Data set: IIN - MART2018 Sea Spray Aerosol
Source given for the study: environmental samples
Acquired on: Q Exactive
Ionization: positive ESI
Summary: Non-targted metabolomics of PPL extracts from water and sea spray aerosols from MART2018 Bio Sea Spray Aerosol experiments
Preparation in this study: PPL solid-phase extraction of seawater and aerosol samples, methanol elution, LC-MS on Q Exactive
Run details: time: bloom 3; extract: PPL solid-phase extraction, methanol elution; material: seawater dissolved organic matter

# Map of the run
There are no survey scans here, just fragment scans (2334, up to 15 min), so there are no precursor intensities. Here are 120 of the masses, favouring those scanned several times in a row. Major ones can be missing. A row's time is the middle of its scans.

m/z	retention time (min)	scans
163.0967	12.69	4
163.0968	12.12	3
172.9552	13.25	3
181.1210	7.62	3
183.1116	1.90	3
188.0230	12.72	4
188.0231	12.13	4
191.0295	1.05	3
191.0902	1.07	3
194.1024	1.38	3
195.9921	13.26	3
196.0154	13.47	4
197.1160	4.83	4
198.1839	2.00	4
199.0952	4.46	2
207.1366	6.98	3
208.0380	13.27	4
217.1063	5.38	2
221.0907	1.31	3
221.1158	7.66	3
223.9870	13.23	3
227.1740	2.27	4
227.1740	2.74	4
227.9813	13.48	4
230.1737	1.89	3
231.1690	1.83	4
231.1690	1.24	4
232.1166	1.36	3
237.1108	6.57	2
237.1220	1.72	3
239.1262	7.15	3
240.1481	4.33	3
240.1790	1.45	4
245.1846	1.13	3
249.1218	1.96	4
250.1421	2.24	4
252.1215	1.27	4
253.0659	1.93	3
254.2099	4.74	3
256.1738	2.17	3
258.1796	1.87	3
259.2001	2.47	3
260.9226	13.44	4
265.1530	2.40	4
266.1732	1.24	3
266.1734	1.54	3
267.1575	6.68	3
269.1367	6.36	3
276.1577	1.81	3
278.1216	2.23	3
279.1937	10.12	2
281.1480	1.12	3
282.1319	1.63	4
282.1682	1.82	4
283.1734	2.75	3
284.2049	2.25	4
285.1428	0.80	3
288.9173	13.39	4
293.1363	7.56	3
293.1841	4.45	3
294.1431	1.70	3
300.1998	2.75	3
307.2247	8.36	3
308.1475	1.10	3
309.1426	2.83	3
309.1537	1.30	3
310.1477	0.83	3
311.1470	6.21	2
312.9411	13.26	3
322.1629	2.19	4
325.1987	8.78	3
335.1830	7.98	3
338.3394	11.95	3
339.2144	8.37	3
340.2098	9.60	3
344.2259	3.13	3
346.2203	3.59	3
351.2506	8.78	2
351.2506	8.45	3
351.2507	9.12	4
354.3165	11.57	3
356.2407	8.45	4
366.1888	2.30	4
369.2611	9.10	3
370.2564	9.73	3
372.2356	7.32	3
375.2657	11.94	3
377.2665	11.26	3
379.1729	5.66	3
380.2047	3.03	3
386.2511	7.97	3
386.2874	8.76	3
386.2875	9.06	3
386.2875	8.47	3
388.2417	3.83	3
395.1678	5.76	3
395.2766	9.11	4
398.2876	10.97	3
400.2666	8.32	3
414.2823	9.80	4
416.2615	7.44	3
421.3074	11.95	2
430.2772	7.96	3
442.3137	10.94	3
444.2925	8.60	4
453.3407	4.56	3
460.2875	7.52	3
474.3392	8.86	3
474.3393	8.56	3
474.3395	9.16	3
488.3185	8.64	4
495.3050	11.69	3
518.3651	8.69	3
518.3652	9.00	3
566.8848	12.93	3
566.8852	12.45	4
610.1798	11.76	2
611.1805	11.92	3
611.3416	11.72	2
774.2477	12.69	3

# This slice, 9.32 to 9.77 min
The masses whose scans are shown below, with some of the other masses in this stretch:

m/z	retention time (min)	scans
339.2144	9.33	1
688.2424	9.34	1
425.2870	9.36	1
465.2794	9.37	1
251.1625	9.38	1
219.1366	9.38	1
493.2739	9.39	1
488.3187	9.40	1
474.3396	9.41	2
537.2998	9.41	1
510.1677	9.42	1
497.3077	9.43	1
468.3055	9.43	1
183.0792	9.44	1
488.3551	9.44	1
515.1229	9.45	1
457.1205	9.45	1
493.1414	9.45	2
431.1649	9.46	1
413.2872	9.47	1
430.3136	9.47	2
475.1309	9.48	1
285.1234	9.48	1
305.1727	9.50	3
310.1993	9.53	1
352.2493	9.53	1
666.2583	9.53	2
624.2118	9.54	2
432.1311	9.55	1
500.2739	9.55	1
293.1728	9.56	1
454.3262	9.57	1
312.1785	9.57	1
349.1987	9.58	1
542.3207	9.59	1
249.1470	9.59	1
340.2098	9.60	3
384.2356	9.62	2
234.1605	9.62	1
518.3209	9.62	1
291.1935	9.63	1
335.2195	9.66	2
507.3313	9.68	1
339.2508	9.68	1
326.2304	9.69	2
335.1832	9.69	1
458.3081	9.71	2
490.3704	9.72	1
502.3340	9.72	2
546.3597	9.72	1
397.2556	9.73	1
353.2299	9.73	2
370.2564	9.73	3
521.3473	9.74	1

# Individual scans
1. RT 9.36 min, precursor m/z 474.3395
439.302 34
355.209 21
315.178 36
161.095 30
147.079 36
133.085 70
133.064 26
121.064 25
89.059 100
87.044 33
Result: Likely formula C25H44O7 ([M+NH4]+, ion C25H48NO7+).
Fragment ions:
  87.044 C4H7O2+
  121.064 C8H9O+
  133.064 C9H9O+
  147.079 C10H11O+
  161.095 C11H13O+
  315.178 C16H27O6+ (C9H21NO lost)
  439.302 C25H43O6+ (H2O + NH3 lost)

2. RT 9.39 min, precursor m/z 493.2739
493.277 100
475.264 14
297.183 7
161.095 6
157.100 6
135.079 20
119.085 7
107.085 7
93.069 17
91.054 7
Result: Precursor loses H2O to 475.264. Small ions: 157.100 C12H13+, 135.079 C9H11O+, 119.085 C9H11+, 107.085 C8H11+, 93.069 C7H9+, 91.054 C7H7+. Possible markers: 91.054 (benzyl or tropylium). Formula candidates: C31H41O3S+ 0.44; C22H41N2O10+ 0.18.

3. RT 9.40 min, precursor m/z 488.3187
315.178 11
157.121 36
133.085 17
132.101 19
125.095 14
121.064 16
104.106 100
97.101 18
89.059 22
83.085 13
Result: Tentative composition C25H46NO8+.
Fragment ions:
  83.085 C6H11+
  89.059 C4H9O2+
  97.101 C7H13+
  121.064 C8H9O+
  125.095 C8H13O+
  133.085 C6H13O3+
  157.121 C9H17O2+
  315.178 C16H27O6+ (C9H19NO2 lost)

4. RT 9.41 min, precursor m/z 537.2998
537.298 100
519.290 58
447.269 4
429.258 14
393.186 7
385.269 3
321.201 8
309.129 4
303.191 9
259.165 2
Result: Likely formula C27H46O9 ([M+Na]+, ion C27H46NaO9+).
Fragment ions:
  303.191 C17H28NaO3+
  309.129 C14H22NaO6+
  321.201 C17H30NaO4+
  385.269 C23H38NaO3+ (C4H8O6 lost)
  393.186 C19H30NaO7+ (C8H16O2 lost)
  429.258 C24H38NaO5+ (C3H8O4 lost)
  447.269 C24H40NaO6+ (C3H6O3 lost)
  519.290 C27H44NaO8+ (H2O lost)
  537.298 C27H46NaO9+ (precursor)

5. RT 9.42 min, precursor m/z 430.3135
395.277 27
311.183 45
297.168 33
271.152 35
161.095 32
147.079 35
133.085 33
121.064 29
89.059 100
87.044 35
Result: Likely formula C23H40O6 ([M+NH4]+, ion C23H44NO6+).
Fragment ions:
  87.044 C4H7O2+
  121.064 C8H9O+
  147.079 C10H11O+
  161.095 C11H13O+
  271.152 C14H23O5+ (C9H21NO lost)
  395.277 C23H39O5+ (H2O + NH3 lost)

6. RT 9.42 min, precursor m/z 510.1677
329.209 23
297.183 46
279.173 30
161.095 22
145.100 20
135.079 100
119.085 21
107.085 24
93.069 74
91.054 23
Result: Small ions: 145.100 C11H13+, 135.079 C9H11O+, 119.085 C9H11+, 107.085 C8H11+, 93.069 C7H9+, 91.054 C7H7+. Possible markers: 91.054 (benzyl or tropylium).

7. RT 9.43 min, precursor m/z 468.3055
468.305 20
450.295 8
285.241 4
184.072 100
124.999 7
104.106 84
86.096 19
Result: Fragments are those of a lysophosphatidylcholine. Mass fits LPC 14:0, C22H46NO7P, as [M+H]+.
Fragment ions:
  86.096 C5H12N+
  104.106 C5H14NO+
  124.999 C2H6O4P+
  184.072 C5H15NO4P+
  450.295 C22H45NO6P+ (H2O lost)
  468.305 C22H47NO7P+ (precursor)

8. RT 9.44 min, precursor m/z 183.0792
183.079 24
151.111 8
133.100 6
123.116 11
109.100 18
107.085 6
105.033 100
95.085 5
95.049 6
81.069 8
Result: Likely Benzophenone, O=C(c1ccccc1)c1ccccc1 (C13H10O, [M+H]+). Class: Benzene and substituted derivatives.
Fragment ions:
  95.049 C6H7O+ (C7H4 lost)
  105.033 C7H5O+ benzoyl
  183.079 C13H11O+ (precursor)
Ranked candidates for C13H10O [M+H]+:
  Benzophenone, O=C(c1ccccc1)c1ccccc1 0.83
  something else 0.17

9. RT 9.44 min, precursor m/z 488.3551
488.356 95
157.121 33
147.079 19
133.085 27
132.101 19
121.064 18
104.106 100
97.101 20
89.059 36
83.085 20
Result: The ion is C26H50NO7+. Class: Phenol ethers. A better scan would help confirm this.
Fragment ions:
  83.085 C6H11+
  97.101 C7H13+
  121.064 C8H9O+
  147.079 C10H11O+
  157.121 C9H17O2+
  488.356 C26H50NO7+ (precursor)

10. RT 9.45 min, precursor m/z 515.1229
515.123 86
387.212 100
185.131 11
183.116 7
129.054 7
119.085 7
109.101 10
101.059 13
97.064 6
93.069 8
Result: Ion C21H31BrF3O6+; neutral C21H30BrF3O6, RDBE 5; structure open.
Fragment ions:
  93.069 C7H9+
  97.064 C6H9O+
  101.059 C5H9O2+
  109.101 C8H13+
  119.085 C9H11+
  129.054 C6H9O3+
  183.116 C14H15+
  185.131 C14H17+
  515.123 C21H31BrF3O6+ (precursor)

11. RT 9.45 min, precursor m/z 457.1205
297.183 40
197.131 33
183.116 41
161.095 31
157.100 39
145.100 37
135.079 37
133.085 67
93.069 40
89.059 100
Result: Small ions: 157.100 C12H13+, 145.100 C11H13+, 135.079 C9H11O+, 133.085 C6H13O3+, 93.069 C7H9+, 89.059 C4H9O2+. Possible markers: 133.085 (polyethylene glycol unit), 89.059 (polyethylene glycol unit). Formula candidates: C22H21N2O9+ 0.12.

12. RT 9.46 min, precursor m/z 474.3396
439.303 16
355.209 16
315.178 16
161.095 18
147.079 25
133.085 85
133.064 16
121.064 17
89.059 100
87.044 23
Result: Likely formula C25H44O7 ([M+NH4]+, ion C25H48NO7+). Class: Benzene and substituted derivatives.
Fragment ions:
  87.044 C4H7O2+
  121.064 C8H9O+
  133.064 C9H9O+
  147.079 C10H11O+
  161.095 C11H13O+
  315.178 C16H27O6+ (C9H21NO lost)
  439.303 C25H43O6+ (H2O + NH3 lost)

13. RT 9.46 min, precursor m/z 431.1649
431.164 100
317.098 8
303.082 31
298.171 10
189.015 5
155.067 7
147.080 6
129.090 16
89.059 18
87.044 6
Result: Likely formula C21H28O8 ([M+Na]+, ion C21H28NaO8+).
Fragment ions:
  87.044 C4H7O2+
  89.059 C4H9O2+
  129.090 C7H13O2+
  147.080 C10H11O+
  155.067 C6H12NaO3+
  189.015 C8H6NaO4+
  303.082 C14H16NaO6+ (C7H12O2 lost)
  317.098 C15H18NaO6+ (C6H10O2 lost)
  431.164 C21H28NaO8+ (precursor)

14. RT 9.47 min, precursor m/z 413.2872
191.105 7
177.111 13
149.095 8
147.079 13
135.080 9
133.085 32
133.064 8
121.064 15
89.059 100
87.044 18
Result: Likely formula C23H40O6 ([M+H]+, ion C23H41O6+).
Fragment ions:
  87.044 C4H7O2+
  121.064 C8H9O+
  133.064 C9H9O+
  135.080 C9H11O+
  147.079 C10H11O+
  149.095 C10H13O+
  191.105 C12H15O2+

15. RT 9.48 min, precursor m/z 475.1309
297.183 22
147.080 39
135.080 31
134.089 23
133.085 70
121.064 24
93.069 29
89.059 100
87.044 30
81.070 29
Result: Small ions: 135.080 C9H11O+, 133.085 C6H13O3+, 121.064 C8H9O+, 93.069 C7H9+, 89.059 C4H9O2+, 87.044 C4H7O2+, 81.070 C6H9+. Possible markers: 133.085 (polyethylene glycol unit), 89.059 (polyethylene glycol unit).

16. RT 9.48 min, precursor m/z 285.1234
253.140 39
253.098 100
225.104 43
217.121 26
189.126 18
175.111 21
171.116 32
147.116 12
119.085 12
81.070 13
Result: Tentative composition C15H22ClO3+.
Fragment ions:
  81.070 C6H9+
  119.085 C9H11+ (C6H11ClO3 lost)
  147.116 C11H15+ (C4H7ClO3 lost)
  171.116 C13H15+
  175.111 C12H15O+ (C3H7ClO2 lost)
  189.126 C13H17O+ (C2H5ClO2 lost)
  217.121 C14H17O2+
  225.104 C13H18ClO+ (C2H4O2 lost)
  253.098 C14H18ClO2+ (CH4O lost)

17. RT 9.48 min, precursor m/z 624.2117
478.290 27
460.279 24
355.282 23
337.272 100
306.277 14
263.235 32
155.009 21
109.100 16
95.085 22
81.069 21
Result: Small ions: 109.100 C8H13+, 95.085 C7H11+, 81.069 C6H9+.

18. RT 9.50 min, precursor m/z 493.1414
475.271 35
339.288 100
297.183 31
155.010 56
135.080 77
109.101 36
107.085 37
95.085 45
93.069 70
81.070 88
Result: Small ions: 135.080 C9H11O+, 109.101 C8H13+, 107.085 C8H11+, 95.085 C7H11+, 93.069 C7H9+, 81.070 C6H9+.

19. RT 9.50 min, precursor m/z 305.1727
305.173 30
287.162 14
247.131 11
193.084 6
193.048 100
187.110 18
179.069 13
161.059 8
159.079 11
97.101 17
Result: The ion is C18H25O4+.
Fragment ions:
  97.101 C7H13+
  159.079 C11H11O+ (C7H14O3 lost)
  161.059 C10H9O2+ (C8H16O2 lost)
  179.069 C10H11O3+ (C8H14O lost)
  187.110 C13H15O+ (C5H10O3 lost)
  193.048 C10H9O4+ (C8H16 lost)
  193.084 C11H13O3+ (C7H12O lost)
  247.131 C15H19O3+ (C3H6O lost)
  287.162 C18H23O3+ (H2O lost)
  305.173 C18H25O4+ (precursor)

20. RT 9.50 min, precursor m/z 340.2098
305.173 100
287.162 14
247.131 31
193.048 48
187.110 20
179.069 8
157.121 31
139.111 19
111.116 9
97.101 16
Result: Likely formula C18H26O5 ([M+NH4]+, ion C18H30NO5+).
Fragment ions:
  97.101 C7H13+
  111.116 C8H15+
  139.111 C9H15O+
  157.121 C9H17O2+ (C9H13NO3 lost)
  179.069 C10H11O3+ (C8H19NO2 lost)
  187.110 C13H15O+
  247.131 C15H19O3+
  287.162 C18H23O3+ (2 H2O + NH3 lost)
  305.173 C18H25O4+ (H2O + NH3 lost)

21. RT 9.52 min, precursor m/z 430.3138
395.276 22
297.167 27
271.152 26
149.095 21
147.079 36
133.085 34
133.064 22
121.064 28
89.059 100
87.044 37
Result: Likely formula C23H40O6 ([M+NH4]+, ion C23H44NO6+).
Fragment ions:
  87.044 C4H7O2+
  121.064 C8H9O+
  133.064 C9H9O+
  147.079 C10H11O+
  149.095 C10H13O+
  271.152 C14H23O5+ (C9H21NO lost)
  395.276 C23H39O5+ (H2O + NH3 lost)

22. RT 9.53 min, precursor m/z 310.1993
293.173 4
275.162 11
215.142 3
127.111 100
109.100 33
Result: The ion is C17H28NO4+.
Fragment ions:
  109.100 C8H13+
  127.111 C8H15O+ (C9H13NO3 lost)
  275.162 C17H23O3+ (H2O + NH3 lost)

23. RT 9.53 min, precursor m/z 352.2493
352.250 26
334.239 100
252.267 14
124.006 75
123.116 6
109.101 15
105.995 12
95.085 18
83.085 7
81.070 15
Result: Likely formula C17H37NO4S ([M+H]+, ion C17H38NO4S+). Class: Organic sulfonic acids and derivatives.
Fragment ions:
  81.070 C6H9+
  83.085 C6H11+
  95.085 C7H11+
  105.995 C2H4NO2S+
  109.101 C8H13+
  123.116 C9H15+
  124.006 C2H6NO3S+
  252.267 C17H34N+
  334.239 C17H36NO3S+ (H2O lost)
  352.250 C17H38NO4S+ (precursor)

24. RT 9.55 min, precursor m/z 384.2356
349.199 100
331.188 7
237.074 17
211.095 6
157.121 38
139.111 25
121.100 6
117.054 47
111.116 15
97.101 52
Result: Likely formula C20H30O6 ([M+NH4]+, ion C20H34NO6+).
Fragment ions:
  97.101 C7H13+
  111.116 C8H15+
  117.054 C5H9O3+
  121.100 C9H13+
  139.111 C9H15O+
  157.121 C9H17O2+
  211.095 C11H15O4+ (C9H19NO2 lost)
  331.188 C20H27O4+ (2 H2O + NH3 lost)
  349.199 C20H29O5+ (H2O + NH3 lost)

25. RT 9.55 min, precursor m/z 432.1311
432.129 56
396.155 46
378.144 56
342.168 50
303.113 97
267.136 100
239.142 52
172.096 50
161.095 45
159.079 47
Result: Tentative composition C20H28Cl2NO5+.
Fragment ions:
  159.079 C11H11O+
  161.095 C11H13O+
  172.096 C8H14NO3+
  239.142 C17H19O+
  267.136 C18H19O2+
  303.113 C18H20ClO2+
  378.144 C20H25ClNO4+
  396.155 C20H27ClNO5+ (HCl lost)
  432.129 C20H28Cl2NO5+ (precursor)

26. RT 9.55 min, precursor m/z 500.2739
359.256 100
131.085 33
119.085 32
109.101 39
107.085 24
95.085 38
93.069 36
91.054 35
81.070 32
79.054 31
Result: lysophosphatidylethanolamine; LPE 20:5; C25H42NO7P; [M+H]+.
Fragment ions:
  79.054 C6H7+
  81.070 C6H9+
  91.054 C7H7+
  93.069 C7H9+
  95.085 C7H11+
  107.085 C8H11+
  109.101 C8H13+
  119.085 C9H11+
  131.085 C10H11+
  359.256 C23H35O3+ (C2H8NO4P lost)

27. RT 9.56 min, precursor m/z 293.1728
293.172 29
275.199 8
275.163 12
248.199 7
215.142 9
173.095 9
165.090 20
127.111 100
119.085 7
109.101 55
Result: Tentative composition C17H25O4+. This ion alone may not settle the call.
Fragment ions:
  109.101 C8H13+ (C9H12O4 lost)
  119.085 C9H11+ (C8H14O4 lost)
  127.111 C8H15O+ (C9H10O3 lost)
  165.090 C10H13O2+ (C7H12O2 lost)
  173.095 C12H13O+ (C5H12O3 lost)
  215.142 C15H19O+ (C2H6O3 lost)
  275.163 C17H23O3+ (H2O lost)
  293.172 C17H25O4+ (precursor)

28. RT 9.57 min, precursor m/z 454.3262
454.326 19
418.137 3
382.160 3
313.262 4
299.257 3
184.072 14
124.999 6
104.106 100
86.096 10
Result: Likely the lipid LPC O-14:0 (C22H48NO6P, [M+H]+).
Fragment ions:
  86.096 C5H12N+
  104.106 C5H14NO+
  124.999 C2H6O4P+
  184.072 C5H15NO4P+
  454.326 C22H49NO6P+ (precursor)

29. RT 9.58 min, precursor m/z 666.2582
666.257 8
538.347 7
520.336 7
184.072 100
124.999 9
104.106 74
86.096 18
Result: Small ions: 104.106 C5H14NO+, 86.096 C5H12N+. Possible markers: 104.106 (choline).

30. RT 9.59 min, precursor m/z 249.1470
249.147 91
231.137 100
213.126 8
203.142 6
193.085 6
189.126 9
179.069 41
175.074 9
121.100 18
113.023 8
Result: Likely formula C15H20O3 ([M+H]+, ion C15H21O3+).
Fragment ions:
  113.023 C5H5O3+ (C10H16 lost)
  121.100 C9H13+ (C6H8O3 lost)
  175.074 C11H11O2+ (C4H10O lost)
  179.069 C10H11O3+ (C5H10 lost)
  189.126 C13H17O+ (C2H4O2 lost)
  193.085 C11H13O3+ (C4H8 lost)
  203.142 C14H19O+ (CH2O2 lost)
  213.126 C15H17O+ (2 H2O lost)
  231.137 C15H19O2+ (H2O lost)
  249.147 C15H21O3+ (precursor)

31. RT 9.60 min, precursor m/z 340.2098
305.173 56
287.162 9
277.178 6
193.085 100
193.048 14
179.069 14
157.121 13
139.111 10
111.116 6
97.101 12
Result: The ion is C18H30NO5+.
Fragment ions:
  97.101 C7H13+
  111.116 C8H15+
  139.111 C9H15O+
  157.121 C9H17O2+ (C9H13NO3 lost)
  179.069 C10H11O3+ (C8H19NO2 lost)
  193.085 C11H13O3+ (C7H17NO2 lost)
  277.178 C17H25O3+ (CH5NO2 lost)
  287.162 C18H23O3+ (2 H2O + NH3 lost)
  305.173 C18H25O4+ (H2O + NH3 lost)

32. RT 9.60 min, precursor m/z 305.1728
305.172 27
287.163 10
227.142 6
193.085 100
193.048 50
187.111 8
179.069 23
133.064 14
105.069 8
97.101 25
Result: The ion is C18H25O4+.
Fragment ions:
  97.101 C7H13+
  105.069 C8H9+
  133.064 C9H9O+ (C9H16O3 lost)
  179.069 C10H11O3+ (C8H14O lost)
  187.111 C13H15O+ (C5H10O3 lost)
  193.048 C10H9O4+ (C8H16 lost)
  193.085 C11H13O3+ (C7H12O lost)
  227.142 C16H19O+ (C2H6O3 lost)
  287.163 C18H23O3+ (H2O lost)
  305.172 C18H25O4+ (precursor)

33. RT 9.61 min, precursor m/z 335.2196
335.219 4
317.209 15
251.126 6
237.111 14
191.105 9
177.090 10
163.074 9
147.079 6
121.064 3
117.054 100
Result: The ion is C20H31O4+.
Fragment ions:
  117.054 C5H9O3+
  147.079 C10H11O+ (C10H20O3 lost)
  163.074 C10H11O2+ (C10H20O2 lost)
  177.090 C11H13O2+ (C9H18O2 lost)
  191.105 C12H15O2+ (C8H16O2 lost)
  237.111 C13H17O4+ (C7H14 lost)
  251.126 C14H19O4+ (C6H12 lost)
  317.209 C20H29O3+ (H2O lost)
  335.219 C20H31O4+ (precursor)

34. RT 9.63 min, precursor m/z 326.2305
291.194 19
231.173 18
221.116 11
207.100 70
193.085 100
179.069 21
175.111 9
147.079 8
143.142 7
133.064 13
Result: Likely formula C18H28O4 ([M+NH4]+, ion C18H32NO4+). Some main peaks are unassigned, so the spectrum may be mixed.

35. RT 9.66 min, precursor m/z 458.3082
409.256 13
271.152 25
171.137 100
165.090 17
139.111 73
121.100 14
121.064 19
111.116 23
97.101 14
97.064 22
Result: Likely formula C24H40O7 ([M+NH4]+, ion C24H44NO7+).
Fragment ions:
  97.064 C6H9O+
  97.101 C7H13+
  111.116 C8H15+
  121.064 C8H9O+
  121.100 C9H13+
  139.111 C9H15O+
  165.090 C10H13O2+
  171.137 C10H19O2+
  271.152 C14H23O5+ (C10H21NO2 lost)
  409.256 C23H37O6+

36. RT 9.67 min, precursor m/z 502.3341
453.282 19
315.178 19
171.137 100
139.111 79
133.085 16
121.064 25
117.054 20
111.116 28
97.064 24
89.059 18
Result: The ion is C26H48NO8+.
Fragment ions:
  89.059 C4H9O2+
  97.064 C6H9O+
  111.116 C8H15+
  117.054 C5H9O3+
  121.064 C8H9O+
  133.085 C6H13O3+
  139.111 C9H15O+
  171.137 C10H19O2+
  315.178 C16H27O6+ (C10H21NO2 lost)
  453.282 C25H41O7+

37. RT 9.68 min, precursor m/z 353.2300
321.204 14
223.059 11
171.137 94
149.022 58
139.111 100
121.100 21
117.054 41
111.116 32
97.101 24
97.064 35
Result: Likely formula C20H32O5 ([M+H]+, ion C20H33O5+).
Fragment ions:
  97.064 C6H9O+
  97.101 C7H13+
  111.116 C8H15+
  117.054 C5H9O3+
  121.100 C9H13+
  139.111 C9H15O+
  149.022 C8H5O3+
  171.137 C10H19O2+ (C10H14O3 lost)
  321.204 C19H29O4+ (CH4O lost)

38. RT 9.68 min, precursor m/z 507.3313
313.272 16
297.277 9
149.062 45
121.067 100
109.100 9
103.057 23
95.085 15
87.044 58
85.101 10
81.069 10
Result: Small ions: 109.100 C8H13+, 95.085 C7H11+, 87.044 C4H7O2+, 85.101 C6H13+, 81.069 C6H9+. Formula candidates: C26H51O7S+ 0.18.

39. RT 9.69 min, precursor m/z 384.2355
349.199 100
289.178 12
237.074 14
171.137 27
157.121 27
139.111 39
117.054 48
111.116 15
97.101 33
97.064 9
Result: Likely formula C20H30O6 ([M+NH4]+, ion C20H34NO6+).
Fragment ions:
  97.064 C6H9O+
  97.101 C7H13+
  111.116 C8H15+
  117.054 C5H9O3+
  139.111 C9H15O+
  157.121 C9H17O2+
  171.137 C10H19O2+
  289.178 C18H25O3+
  349.199 C20H29O5+ (H2O + NH3 lost)

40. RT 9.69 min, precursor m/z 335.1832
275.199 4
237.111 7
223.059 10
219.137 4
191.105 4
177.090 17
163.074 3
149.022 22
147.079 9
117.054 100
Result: Level 4: C19H27O5+.
Fragment ions:
  117.054 C5H9O3+
  147.079 C10H11O+ (C9H16O4 lost)
  149.022 C8H5O3+ (C11H22O2 lost)
  177.090 C11H13O2+ (C8H14O3 lost)
  191.105 C12H15O2+ (C7H12O3 lost)
  223.059 C11H11O5+ (C8H16 lost)
  237.111 C13H17O4+ (C6H10O lost)

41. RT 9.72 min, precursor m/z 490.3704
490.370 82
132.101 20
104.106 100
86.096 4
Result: [M+H]+ of C26H51NO7; probably LDGCC 16:0, CCCCCCCCCCCCCCCC(=O)OCC(O)COC(OCC[N+](C)(C)C)C(=O)[O-] or a near isomer.
Fragment ions:
  104.106 C5H14NO+
  132.101 C6H14NO2+
  490.370 C26H52NO7+ (precursor)

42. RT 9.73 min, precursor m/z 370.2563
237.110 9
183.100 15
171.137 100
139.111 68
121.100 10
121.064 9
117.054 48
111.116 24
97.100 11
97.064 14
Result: Appears at about the same time as scan 37, and the two masses fit one molecule, C20H32O5, as [M+H]+ there and [M+NH4]+ here. The ion is then C20H36NO5+.
Fragment ions:
  97.064 C6H9O+
  97.100 C7H13+
  111.116 C8H15+
  117.054 C5H9O3+
  121.064 C8H9O+
  121.100 C9H13+
  139.111 C9H15O+
  171.137 C10H19O2+ (C10H17NO3 lost)
  183.100 C10H15O3+ (C10H21NO2 lost)

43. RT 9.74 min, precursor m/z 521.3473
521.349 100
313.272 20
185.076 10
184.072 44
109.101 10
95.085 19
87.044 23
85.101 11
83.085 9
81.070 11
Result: Small ions: 109.101 C8H13+, 95.085 C7H11+, 87.044 C4H7O2+, 85.101 C6H13+, 83.085 C6H11+, 81.070 C6H9+.

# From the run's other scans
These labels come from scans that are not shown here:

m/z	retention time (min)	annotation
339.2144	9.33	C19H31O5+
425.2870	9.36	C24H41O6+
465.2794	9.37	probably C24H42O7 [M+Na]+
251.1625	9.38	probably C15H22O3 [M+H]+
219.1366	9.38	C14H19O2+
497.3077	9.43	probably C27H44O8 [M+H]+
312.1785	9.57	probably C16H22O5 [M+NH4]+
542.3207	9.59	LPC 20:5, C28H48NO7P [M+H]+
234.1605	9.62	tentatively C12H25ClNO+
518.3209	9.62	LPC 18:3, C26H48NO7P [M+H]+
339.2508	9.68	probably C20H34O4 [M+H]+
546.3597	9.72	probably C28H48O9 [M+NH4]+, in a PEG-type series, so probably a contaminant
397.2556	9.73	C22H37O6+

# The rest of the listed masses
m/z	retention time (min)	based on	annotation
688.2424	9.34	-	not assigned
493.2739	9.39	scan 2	not assigned
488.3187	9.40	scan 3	tentatively C25H46NO8+, in a PEG-type series, so probably a contaminant
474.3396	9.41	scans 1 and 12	probably C25H44O7 [M+NH4]+
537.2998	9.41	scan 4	probably C27H46O9 [M+Na]+
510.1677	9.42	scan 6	not assigned
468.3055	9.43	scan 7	LPC 14:0, C22H46NO7P [M+H]+
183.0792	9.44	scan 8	likely Benzophenone, C13H10O [M+H]+, usually a lab contaminant
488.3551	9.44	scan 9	probably C26H50NO7+
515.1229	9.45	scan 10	C21H31BrF3O6+
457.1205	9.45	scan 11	not assigned
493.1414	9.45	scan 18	not assigned
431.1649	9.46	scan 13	probably C21H28O8 [M+Na]+
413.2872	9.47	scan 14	probably C23H40O6 [M+H]+
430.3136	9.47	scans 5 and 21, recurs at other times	probably C23H40O6 [M+NH4]+ (perhaps background, or a peak's tail)
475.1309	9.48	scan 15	not assigned
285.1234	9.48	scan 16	tentatively C15H22ClO3+
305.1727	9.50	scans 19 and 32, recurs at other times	C18H25O4+ (perhaps background, or a peak's tail)
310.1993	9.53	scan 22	C17H28NO4+
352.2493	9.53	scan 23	probably C17H37NO4S [M+H]+
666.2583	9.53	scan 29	not assigned
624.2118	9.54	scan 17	not assigned
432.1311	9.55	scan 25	tentatively C20H28Cl2NO5+
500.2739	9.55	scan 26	LPE 20:5, C25H42NO7P [M+H]+
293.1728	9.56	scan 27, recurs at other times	tentatively C17H25O4+ (perhaps background, or a peak's tail)
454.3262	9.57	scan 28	likely LPC O-14:0, C22H48NO6P [M+H]+
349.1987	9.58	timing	probably [M+H-H2O]+ of the molecule that gives 384.2356 (C20H30O6)
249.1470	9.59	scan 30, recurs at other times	probably C15H20O3 [M+H]+ (perhaps background, or a peak's tail)
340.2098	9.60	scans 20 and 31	probably C18H26O5 [M+NH4]+
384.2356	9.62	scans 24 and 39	probably C20H30O6 [M+NH4]+
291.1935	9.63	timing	probably [M+H-H2O]+ of the molecule that gives 326.2304 (C18H28O4), in a PEG-type series, so probably a contaminant
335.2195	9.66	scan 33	C20H31O4+
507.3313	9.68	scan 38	not assigned
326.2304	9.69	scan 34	probably C18H28O4 [M+NH4]+ (the spectrum may be mixed), in a PEG-type series, so probably a contaminant
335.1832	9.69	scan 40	C19H27O5+
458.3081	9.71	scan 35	probably C24H40O7 [M+NH4]+, in a PEG-type series, so probably a contaminant
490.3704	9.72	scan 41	likely LDGCC 16:0 or an isomer, C26H51NO7 [M+H]+
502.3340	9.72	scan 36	C26H48NO8+, in a PEG-type series, so probably a contaminant
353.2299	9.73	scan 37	probably C20H32O5 [M+H]+
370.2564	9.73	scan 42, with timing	probably [M+NH4]+ of the molecule that gives 353.2299 (C20H32O5)
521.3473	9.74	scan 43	not assigned

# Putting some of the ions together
- At 9.62 min, 2 masses probably come from one molecule, C20H30O6: 384.2356 [M+NH4]+ and 349.1987 [M+H-H2O]+.
- At 9.69 min, 2 masses probably come from one molecule, C18H28O4, in a PEG-type series, so probably a contaminant: 326.2304 [M+NH4]+ and 291.1935 [M+H-H2O]+.
- At 9.73 min, 2 masses probably come from one molecule, C20H32O5: 353.2299 [M+H]+ and 370.2564 [M+NH4]+.